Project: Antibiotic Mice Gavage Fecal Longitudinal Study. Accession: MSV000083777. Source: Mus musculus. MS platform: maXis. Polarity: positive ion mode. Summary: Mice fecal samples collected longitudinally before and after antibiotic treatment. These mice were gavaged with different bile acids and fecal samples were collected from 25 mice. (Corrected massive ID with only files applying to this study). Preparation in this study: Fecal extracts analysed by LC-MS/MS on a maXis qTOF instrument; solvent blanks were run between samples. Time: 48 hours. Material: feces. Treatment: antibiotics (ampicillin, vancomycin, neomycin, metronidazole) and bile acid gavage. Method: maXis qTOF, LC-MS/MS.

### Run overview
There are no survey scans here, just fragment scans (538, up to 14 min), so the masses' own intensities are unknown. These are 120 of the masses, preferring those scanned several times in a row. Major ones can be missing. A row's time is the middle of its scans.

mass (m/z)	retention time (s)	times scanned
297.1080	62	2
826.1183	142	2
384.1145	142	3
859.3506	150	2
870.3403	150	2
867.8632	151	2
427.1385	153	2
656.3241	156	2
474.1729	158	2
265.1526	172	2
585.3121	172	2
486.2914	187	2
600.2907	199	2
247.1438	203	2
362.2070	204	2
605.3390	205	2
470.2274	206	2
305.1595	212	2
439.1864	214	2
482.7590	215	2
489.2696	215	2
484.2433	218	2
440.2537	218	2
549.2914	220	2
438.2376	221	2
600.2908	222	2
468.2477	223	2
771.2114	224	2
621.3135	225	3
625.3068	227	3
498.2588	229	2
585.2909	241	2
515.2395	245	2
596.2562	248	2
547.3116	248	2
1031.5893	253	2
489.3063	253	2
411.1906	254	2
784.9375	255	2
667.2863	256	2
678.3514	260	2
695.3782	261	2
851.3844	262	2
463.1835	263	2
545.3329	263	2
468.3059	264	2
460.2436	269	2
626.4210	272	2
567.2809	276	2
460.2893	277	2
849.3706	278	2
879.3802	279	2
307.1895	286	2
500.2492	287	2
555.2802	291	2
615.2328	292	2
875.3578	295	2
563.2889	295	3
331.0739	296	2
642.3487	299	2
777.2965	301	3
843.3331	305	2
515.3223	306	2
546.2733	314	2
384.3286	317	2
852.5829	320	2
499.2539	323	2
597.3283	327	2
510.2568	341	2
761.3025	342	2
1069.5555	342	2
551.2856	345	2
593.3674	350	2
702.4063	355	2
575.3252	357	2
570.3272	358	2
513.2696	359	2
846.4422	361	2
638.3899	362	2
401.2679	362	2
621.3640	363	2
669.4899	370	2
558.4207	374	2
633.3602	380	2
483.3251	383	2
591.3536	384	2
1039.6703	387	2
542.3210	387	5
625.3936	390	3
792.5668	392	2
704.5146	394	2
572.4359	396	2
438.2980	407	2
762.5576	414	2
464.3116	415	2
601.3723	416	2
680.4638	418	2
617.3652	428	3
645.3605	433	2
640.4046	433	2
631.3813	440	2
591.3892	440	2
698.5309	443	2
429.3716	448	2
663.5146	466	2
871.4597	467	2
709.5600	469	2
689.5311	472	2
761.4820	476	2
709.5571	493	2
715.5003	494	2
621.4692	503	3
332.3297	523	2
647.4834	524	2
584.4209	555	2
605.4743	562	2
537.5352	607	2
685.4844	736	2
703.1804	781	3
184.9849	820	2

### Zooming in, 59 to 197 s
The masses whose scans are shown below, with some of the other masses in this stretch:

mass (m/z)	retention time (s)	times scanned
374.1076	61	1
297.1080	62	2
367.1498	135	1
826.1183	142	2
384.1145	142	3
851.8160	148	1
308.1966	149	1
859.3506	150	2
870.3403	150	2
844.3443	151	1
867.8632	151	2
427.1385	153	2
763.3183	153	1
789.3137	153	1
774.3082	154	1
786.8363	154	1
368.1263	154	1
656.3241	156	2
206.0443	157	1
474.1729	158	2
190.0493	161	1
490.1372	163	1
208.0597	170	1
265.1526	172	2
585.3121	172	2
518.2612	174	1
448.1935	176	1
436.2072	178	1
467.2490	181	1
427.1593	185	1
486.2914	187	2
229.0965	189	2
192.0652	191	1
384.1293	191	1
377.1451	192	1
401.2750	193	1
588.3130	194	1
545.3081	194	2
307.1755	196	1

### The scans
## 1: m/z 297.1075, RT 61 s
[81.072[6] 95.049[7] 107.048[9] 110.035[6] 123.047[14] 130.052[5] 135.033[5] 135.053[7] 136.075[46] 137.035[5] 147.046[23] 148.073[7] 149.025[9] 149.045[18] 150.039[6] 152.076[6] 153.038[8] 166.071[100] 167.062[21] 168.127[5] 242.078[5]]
Low-mass fragments fit 95.049 C6H7O+. Tentative formulas, best first: C13H17N2O6+, score 0.38.

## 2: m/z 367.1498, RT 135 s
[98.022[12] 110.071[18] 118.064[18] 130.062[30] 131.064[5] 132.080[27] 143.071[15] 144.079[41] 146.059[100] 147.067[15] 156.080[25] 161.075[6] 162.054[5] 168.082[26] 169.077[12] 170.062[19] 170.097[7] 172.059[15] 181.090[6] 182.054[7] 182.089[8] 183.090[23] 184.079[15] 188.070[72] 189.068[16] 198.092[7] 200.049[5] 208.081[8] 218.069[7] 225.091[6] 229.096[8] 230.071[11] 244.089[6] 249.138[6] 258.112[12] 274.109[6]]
Ion C17H23N2O7+, likely [M+H]+ of C17H22N2O7; structure open. A better scan would help confirm this.
Peaks:
- 258.112: C15H16NO3+ (C2H7NO4 lost)
- 229.096: C13H13N2O2+ (C4H10O5 lost)
- 225.091: C15H13O2+
- 208.081: C7H14NO6+ (C10H9NO lost)
- 188.070: C11H10NO2+ (C6H13NO5 lost)
- 156.080: C11H10N+
- 147.067: C9H9NO+•
- 146.059: C9H8NO+
- 143.071: C7H11O3+
- 132.080: C9H10N+
Possible structures for C17H22N2O7 [M+H]+ (probability):
- 1-beta-D-Glucopyranosyl-L-tryptophan, NC(Cc1cn(C2OC(CO)C(O)C(O)C2O)c2ccccc12)C(=O)O (34%)
- other (66%)

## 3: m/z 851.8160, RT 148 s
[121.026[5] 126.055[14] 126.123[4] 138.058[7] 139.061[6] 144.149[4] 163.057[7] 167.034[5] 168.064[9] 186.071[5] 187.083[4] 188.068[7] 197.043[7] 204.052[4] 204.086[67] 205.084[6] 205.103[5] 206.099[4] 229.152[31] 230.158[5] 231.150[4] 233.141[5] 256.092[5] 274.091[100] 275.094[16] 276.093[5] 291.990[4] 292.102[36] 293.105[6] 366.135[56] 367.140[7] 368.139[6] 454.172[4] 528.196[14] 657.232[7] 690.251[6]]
Low-mass fragments fit 139.061 C5H7N4O+, 126.055 C6H8NO2+.

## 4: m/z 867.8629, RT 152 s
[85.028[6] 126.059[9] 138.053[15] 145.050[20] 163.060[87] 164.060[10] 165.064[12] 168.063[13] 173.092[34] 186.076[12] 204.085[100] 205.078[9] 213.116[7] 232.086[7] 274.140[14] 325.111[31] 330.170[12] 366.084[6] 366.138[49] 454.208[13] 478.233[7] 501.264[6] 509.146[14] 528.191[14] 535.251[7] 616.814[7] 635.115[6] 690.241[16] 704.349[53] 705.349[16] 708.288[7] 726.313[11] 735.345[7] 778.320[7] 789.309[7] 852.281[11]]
Low-mass fragments fit 173.092 C7H13N2O3+, 163.060 C6H11O5+, 145.050 C7H5N4+, 85.028 C4H5O2+.

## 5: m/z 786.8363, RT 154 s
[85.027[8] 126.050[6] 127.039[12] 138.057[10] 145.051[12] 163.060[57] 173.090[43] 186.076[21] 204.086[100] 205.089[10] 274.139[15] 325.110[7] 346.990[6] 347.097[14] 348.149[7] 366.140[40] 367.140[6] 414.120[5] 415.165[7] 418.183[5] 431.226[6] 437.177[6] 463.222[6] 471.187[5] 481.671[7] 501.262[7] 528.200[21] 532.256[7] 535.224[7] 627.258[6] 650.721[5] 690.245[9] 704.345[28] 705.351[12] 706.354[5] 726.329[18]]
Low-mass fragments fit 145.051 C7H5N4+, 127.039 C6H7O3+.

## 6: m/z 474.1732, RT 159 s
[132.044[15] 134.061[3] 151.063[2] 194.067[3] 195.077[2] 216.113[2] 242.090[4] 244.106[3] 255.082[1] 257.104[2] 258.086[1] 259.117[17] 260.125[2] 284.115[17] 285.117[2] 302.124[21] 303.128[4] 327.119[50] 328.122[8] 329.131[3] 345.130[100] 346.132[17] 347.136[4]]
Likely Folinic acid, Nc1nc(=O)c2c([nH]1)NCC(CNc1ccc(C(=O)NC(CCC(=O)O)C(=O)O)cc1)N2C=O (C20H23N7O7, [M+H]+). Class: Carboxylic acids and derivatives.
Peaks:
- 345.130: C15H17N6O4+ (C5H7NO3 lost)
- 284.115: C14H14N5O2+ (C6H10N2O5 lost)
- 259.117: C12H19O6+
- 132.044: C8H6NO+
Possible structures for C20H23N7O7 [M+H]+ (probability):
- Folinic acid, Nc1nc(=O)c2c([nH]1)NCC(CNc1ccc(C(=O)NC(CCC(=O)O)C(=O)O)cc1)N2C=O (75%)
- CN1C(=O)c2nc(N)nc(=O)n2CC1CNc1ccc(C(=O)NC(CCC(=O)O)C(=O)O)cc1 (5%)
- 10-Formyltetrahydrofolate, Nc1nc2c(c(=O)[nH]1)NC(CN(C=O)c1ccc(C(=O)NC(CCC(=O)O)C(=O)O)cc1)CN2 (3%)
- other (17%)

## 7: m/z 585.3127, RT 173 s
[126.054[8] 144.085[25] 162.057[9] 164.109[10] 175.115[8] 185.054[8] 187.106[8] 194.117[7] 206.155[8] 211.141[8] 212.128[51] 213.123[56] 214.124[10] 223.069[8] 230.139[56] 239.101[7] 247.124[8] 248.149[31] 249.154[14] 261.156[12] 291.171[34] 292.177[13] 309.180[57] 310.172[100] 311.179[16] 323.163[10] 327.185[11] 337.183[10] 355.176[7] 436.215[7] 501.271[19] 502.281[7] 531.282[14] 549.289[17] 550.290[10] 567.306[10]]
Ion C27H45N4O10+, likely [M+H]+ of C27H44N4O10; structure open.
Peaks:
- 549.289: C27H41N4O8+ (2 H2O lost)
- 531.282: C27H39N4O7+ (3 H2O lost)
- 501.271: C26H37N4O6+
- 311.179: C24H23+
- 309.180: C16H25N2O4+
- 261.156: C10H21N4O4+
- 248.149: C11H22NO5+
- 230.139: C11H20NO4+
- 213.123: C10H17N2O3+
- 212.128: C11H18NO3+
- 194.117: C11H16NO2+
- 187.106: C8H15N2O3+
Possible structures for C27H44N4O10 [M+H]+ (probability):
- CC(C)CC(NCC(=O)C(O)C(O)C(O)CO)C(=O)N1CCCC1C(=O)N1CCCC1C(=O)N1CCCC1C(=O)O (in silico) (11%)
- CCC(C)C(NCC(=O)C(O)C(O)C(O)CO)C(=O)N1CCCC1C(=O)N1CCCC1C(=O)N1CCCC1C(=O)O (in silico) (3%)
- other (86%)

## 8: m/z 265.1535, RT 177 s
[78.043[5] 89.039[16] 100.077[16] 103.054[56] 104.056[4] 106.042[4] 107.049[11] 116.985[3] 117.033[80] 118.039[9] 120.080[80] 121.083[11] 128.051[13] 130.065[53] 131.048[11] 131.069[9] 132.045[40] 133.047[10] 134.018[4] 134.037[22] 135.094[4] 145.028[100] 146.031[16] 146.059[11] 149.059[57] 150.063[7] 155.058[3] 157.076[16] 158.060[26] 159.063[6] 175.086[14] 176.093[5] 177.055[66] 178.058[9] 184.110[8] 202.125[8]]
Tentatively Feruloylputrescine, COc1cc(C=CC(=O)NCCCCN)ccc1O or a related isomer (C14H20N2O3, [M+H]+).
Peaks:
- 175.086: C10H11N2O+ (C4H10O2 lost)
- 149.059: C9H9O2+ (C5H12N2O lost)
- 146.059: C9H8NO+ (C5H13NO2 lost)
- 145.028: C9H5O2+
- 134.037: C8H6O2+•
- 132.045: C8H6NO+ (C6H15NO2 lost)
- 131.048: C9H7O+ (C5H14N2O2 lost)
- 130.065: C9H8N+ (C5H13NO3 lost)
- 120.080: C8H10N+ (C6H11NO3 lost)
- 117.033: C8H5O+ (C6H16N2O2 lost)
- 107.049: C7H7O+ (C7H14N2O2 lost)
- 103.054: C8H7+ (C6H14N2O3 lost)
- 89.039: C7H5+ (C7H16N2O3 lost)
Possible structures for C14H20N2O3 [M+H]+ (probability):
- Feruloylputrescine, COc1cc(C=CC(=O)NCCCCN)ccc1O (44%)
- COc1ccc(C=CC(=O)NCCCCN)cc1O (34%)
- other (22%)

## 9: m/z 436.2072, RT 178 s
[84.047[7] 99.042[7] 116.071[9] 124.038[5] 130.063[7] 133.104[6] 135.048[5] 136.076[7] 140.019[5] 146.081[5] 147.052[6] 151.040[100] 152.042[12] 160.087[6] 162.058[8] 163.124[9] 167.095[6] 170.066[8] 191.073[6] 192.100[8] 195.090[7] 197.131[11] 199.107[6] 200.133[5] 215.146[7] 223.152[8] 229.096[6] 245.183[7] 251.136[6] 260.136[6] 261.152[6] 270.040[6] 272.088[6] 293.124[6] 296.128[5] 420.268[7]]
Low-mass fragments fit 160.087 C9H10N3+, 146.081 C6H12NO3+, 136.076 C8H10NO+, 116.071 C5H10NO2+.

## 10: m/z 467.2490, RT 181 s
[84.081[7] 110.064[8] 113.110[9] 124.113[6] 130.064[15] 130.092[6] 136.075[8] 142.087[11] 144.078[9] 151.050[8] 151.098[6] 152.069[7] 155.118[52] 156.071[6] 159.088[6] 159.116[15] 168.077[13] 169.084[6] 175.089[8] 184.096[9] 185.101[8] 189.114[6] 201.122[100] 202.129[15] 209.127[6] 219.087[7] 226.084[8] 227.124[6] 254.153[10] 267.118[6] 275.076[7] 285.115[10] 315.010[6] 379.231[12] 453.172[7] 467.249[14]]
Low-mass fragments fit 159.116 C12H15+, 151.098 C7H11N4+, 84.081 C5H10N+.

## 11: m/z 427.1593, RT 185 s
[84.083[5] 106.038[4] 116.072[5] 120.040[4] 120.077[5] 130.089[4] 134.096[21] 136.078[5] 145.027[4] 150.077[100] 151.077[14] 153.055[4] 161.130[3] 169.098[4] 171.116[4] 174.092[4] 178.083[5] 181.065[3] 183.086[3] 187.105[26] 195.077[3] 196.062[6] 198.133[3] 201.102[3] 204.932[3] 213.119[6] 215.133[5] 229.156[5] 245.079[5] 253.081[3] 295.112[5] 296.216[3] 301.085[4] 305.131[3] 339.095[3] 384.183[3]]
Low-mass fragments fit 150.077 C6H8N5+, 134.096 C9H12N+.

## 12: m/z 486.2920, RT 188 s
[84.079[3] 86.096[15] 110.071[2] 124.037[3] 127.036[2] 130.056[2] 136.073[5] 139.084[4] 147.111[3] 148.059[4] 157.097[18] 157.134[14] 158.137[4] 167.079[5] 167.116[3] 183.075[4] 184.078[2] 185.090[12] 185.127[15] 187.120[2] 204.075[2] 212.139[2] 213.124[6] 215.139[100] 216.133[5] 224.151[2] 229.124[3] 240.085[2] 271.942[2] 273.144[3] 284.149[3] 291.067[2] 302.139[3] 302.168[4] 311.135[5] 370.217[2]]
Ion C22H40N5O7+, likely [M+H]+ of C22H39N5O7; structure open. Class: Polypeptides. A better scan would help confirm this.
Peaks:
- 311.135: C13H19N4O5+ (C9H21NO2 lost)
- 216.133: C9H18N3O3+
- 215.139: C10H19N2O3+
- 185.090: C6H11N5O2+•
- 183.075: C8H11N2O3+
- 157.097: C7H13N2O2+
- 86.096: C5H12N+
Possible structures for C22H39N5O7 [M+H]+ (probability):
- CC(C)CC(N)C(=O)NC(C)C(=O)NC(CO)C(=O)N1CCCC1C(=O)NC(C(=O)O)C(C)C (in silico) (8%)
- CC(C)CC(NC(=O)C(C)N)C(=O)NC(CO)C(=O)N1CCCC1C(=O)NC(C(=O)O)C(C)C (in silico) (3%)
- other (89%)

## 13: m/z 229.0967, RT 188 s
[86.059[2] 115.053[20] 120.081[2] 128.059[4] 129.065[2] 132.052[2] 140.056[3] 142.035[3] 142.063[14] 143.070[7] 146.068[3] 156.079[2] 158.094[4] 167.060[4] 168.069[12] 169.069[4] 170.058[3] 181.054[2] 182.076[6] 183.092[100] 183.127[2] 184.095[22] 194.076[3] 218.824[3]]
Tentatively CC1=NC(C(=O)O)Cc2c1[nH]c1ccccc21 (C13H12N2O2, [M+H]+). A better scan would help confirm this.
Peaks:
- 183.092: C12H11N2+ (CH2O2 lost)
- 167.060: C11H7N2+ (C2H6O2 lost)
Possible structures for C13H12N2O2 [M+H]+ (probability):
- CC1=NC(C(=O)O)Cc2c1[nH]c1ccccc21 (67%)
- other (33%)

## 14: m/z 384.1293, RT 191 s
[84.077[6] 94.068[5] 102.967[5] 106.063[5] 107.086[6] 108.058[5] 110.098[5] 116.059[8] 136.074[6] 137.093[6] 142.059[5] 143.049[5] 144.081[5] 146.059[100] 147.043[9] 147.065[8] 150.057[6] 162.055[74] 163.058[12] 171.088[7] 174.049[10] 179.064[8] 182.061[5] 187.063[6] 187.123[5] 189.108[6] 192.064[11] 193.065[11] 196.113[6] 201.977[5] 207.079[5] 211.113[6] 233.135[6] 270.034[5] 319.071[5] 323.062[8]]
Best ion formula, uncertain: C17H22NO9+. A better scan would help confirm this.
Peaks:
- 207.079: C15H11O+
- 196.113: C14H14N+ (C3H8O9 lost)
- 193.065: C14H9O+
- 162.055: C9H8NO2+
- 146.059: C9H8NO+
- 144.081: C10H10N+
- 143.049: C10H7O+
- 107.086: C8H11+

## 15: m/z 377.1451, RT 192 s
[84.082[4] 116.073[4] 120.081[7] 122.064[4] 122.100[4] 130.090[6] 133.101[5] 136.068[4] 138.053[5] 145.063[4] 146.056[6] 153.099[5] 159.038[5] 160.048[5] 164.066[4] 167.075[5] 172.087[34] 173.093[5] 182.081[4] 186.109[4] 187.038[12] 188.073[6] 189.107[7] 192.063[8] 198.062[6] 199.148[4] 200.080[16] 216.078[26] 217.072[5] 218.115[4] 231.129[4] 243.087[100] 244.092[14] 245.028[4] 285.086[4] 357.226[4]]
Tentatively Riboflavin, Cc1cc2nc3c(=O)[nH]c(=O)nc-3n(CC(O)C(O)C(O)CO)c2cc1C (C17H20N4O6, [M+H]+). Class: Pteridines and derivatives.
Peaks:
- 285.086: C15H13N2O4+ (C2H8N2O2 lost)
- 243.087: C12H11N4O2+ (C5H10O4 lost)
- 217.072: C10H9N4O2+ (C7H12O4 lost)
- 216.078: C13H12O3+•
- 187.038: C9H5N3O2+•
- 182.081: C9H12NO3+ (C8H9N3O3 lost)
- 172.087: C10H10N3+
- 164.066: C4H10N3O4+
- 146.056: C4H8N3O3+
- 133.101: C10H13+
- 120.081: C8H10N+
- 84.082: C5H10N+
Possible structures for C17H20N4O6 [M+H]+ (probability):
- Riboflavin, Cc1cc2nc3c(=O)[nH]c(=O)nc-3n(CC(O)C(O)C(O)CO)c2cc1C (56%)
- Cc1ccc2c(nc3c(=O)[nH]c(=O)nc-3n2CC(O)C(O)C(O)CO)c1C (6%)
- other (38%)

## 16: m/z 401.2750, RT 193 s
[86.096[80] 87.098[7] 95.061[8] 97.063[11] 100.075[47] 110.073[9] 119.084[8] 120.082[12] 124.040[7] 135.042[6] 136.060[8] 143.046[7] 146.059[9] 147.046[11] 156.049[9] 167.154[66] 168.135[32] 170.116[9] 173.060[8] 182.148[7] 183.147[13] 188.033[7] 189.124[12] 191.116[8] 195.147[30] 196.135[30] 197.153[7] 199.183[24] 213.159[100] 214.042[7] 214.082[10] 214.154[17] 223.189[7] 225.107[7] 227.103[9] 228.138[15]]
Low-mass fragments fit 167.154 C10H19N2+, 124.040 C6H6NO2+, 86.096 C5H12N+.

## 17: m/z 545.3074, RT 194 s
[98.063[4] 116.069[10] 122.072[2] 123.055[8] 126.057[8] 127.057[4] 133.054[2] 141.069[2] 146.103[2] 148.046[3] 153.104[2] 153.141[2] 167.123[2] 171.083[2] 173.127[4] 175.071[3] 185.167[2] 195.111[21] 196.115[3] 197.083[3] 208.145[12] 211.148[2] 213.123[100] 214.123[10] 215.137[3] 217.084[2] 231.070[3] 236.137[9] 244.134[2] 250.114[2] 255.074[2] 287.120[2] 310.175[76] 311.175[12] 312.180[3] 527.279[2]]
Ion C27H41N6O6+, likely [M+H]+ of C27H40N6O6; structure open.
Peaks:
- 311.175: C19H23N2O2+
- 310.175: C15H24N3O4+
- 213.123: C10H17N2O3+
- 208.145: C13H20O2+•
- 123.055: C6H7N2O+

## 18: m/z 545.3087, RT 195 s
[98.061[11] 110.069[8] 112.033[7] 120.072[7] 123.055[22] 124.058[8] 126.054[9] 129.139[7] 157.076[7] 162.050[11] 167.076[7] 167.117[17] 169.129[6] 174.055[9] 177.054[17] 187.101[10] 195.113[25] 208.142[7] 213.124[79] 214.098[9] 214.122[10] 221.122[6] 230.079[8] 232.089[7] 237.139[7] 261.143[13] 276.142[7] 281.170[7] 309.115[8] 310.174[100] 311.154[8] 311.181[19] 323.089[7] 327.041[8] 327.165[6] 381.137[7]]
Ion C27H41N6O6+, likely [M+H]+ of C27H40N6O6; structure open. A better scan would help confirm this.
Peaks:
- 327.165: C14H23N4O5+
- 311.181: C13H23N6O3+
- 310.174: C13H22N6O3+•
- 281.170: C11H25N2O6+
- 237.139: C16H17N2+
- 214.122: C14H16NO+
- 213.124: C10H17N2O3+
- 195.113: C10H15N2O2+
- 177.054: C10H9O3+
- 174.055: C10H8NO2+
- 167.117: C9H15N2O+
- 162.050: C4H8N3O4+
- 157.076: C10H9N2+
- 129.139: C7H17N2+
- 123.055: C6H7N2O+

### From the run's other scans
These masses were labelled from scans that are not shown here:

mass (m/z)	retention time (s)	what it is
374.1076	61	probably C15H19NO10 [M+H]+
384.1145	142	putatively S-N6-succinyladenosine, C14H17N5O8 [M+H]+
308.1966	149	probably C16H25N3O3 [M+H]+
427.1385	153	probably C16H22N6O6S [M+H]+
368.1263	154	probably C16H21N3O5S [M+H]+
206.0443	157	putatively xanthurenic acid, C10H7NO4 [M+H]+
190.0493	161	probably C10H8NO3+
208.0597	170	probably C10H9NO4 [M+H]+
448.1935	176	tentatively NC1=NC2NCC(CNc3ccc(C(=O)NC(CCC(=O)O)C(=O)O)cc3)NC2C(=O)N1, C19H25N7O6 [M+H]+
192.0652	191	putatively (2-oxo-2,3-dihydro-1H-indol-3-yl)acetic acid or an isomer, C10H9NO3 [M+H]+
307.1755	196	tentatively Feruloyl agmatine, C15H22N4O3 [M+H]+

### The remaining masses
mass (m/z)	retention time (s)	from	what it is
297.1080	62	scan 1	no label
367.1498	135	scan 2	probably C17H22N2O7 [M+H]+
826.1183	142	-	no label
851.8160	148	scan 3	no label
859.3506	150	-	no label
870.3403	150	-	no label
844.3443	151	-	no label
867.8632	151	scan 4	no label
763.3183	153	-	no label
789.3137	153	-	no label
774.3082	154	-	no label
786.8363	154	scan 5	no label
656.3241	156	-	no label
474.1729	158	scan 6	likely Folinic acid, C20H23N7O7 [M+H]+
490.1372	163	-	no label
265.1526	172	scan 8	tentatively Feruloylputrescine or an isomer, C14H20N2O3 [M+H]+
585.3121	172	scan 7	probably C27H44N4O10 [M+H]+
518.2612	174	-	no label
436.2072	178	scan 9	no label
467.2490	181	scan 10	no label
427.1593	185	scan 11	no label
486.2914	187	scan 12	probably C22H39N5O7 [M+H]+
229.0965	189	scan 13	tentatively CC1=NC(C(=O)O)Cc2c1[nH]c1ccccc21, C13H12N2O2 [M+H]+
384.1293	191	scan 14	tentatively C17H22NO9+
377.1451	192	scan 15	tentatively Riboflavin, C17H20N4O6 [M+H]+
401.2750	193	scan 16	no label
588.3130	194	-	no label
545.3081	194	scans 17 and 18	probably C27H40N6O6 [M+H]+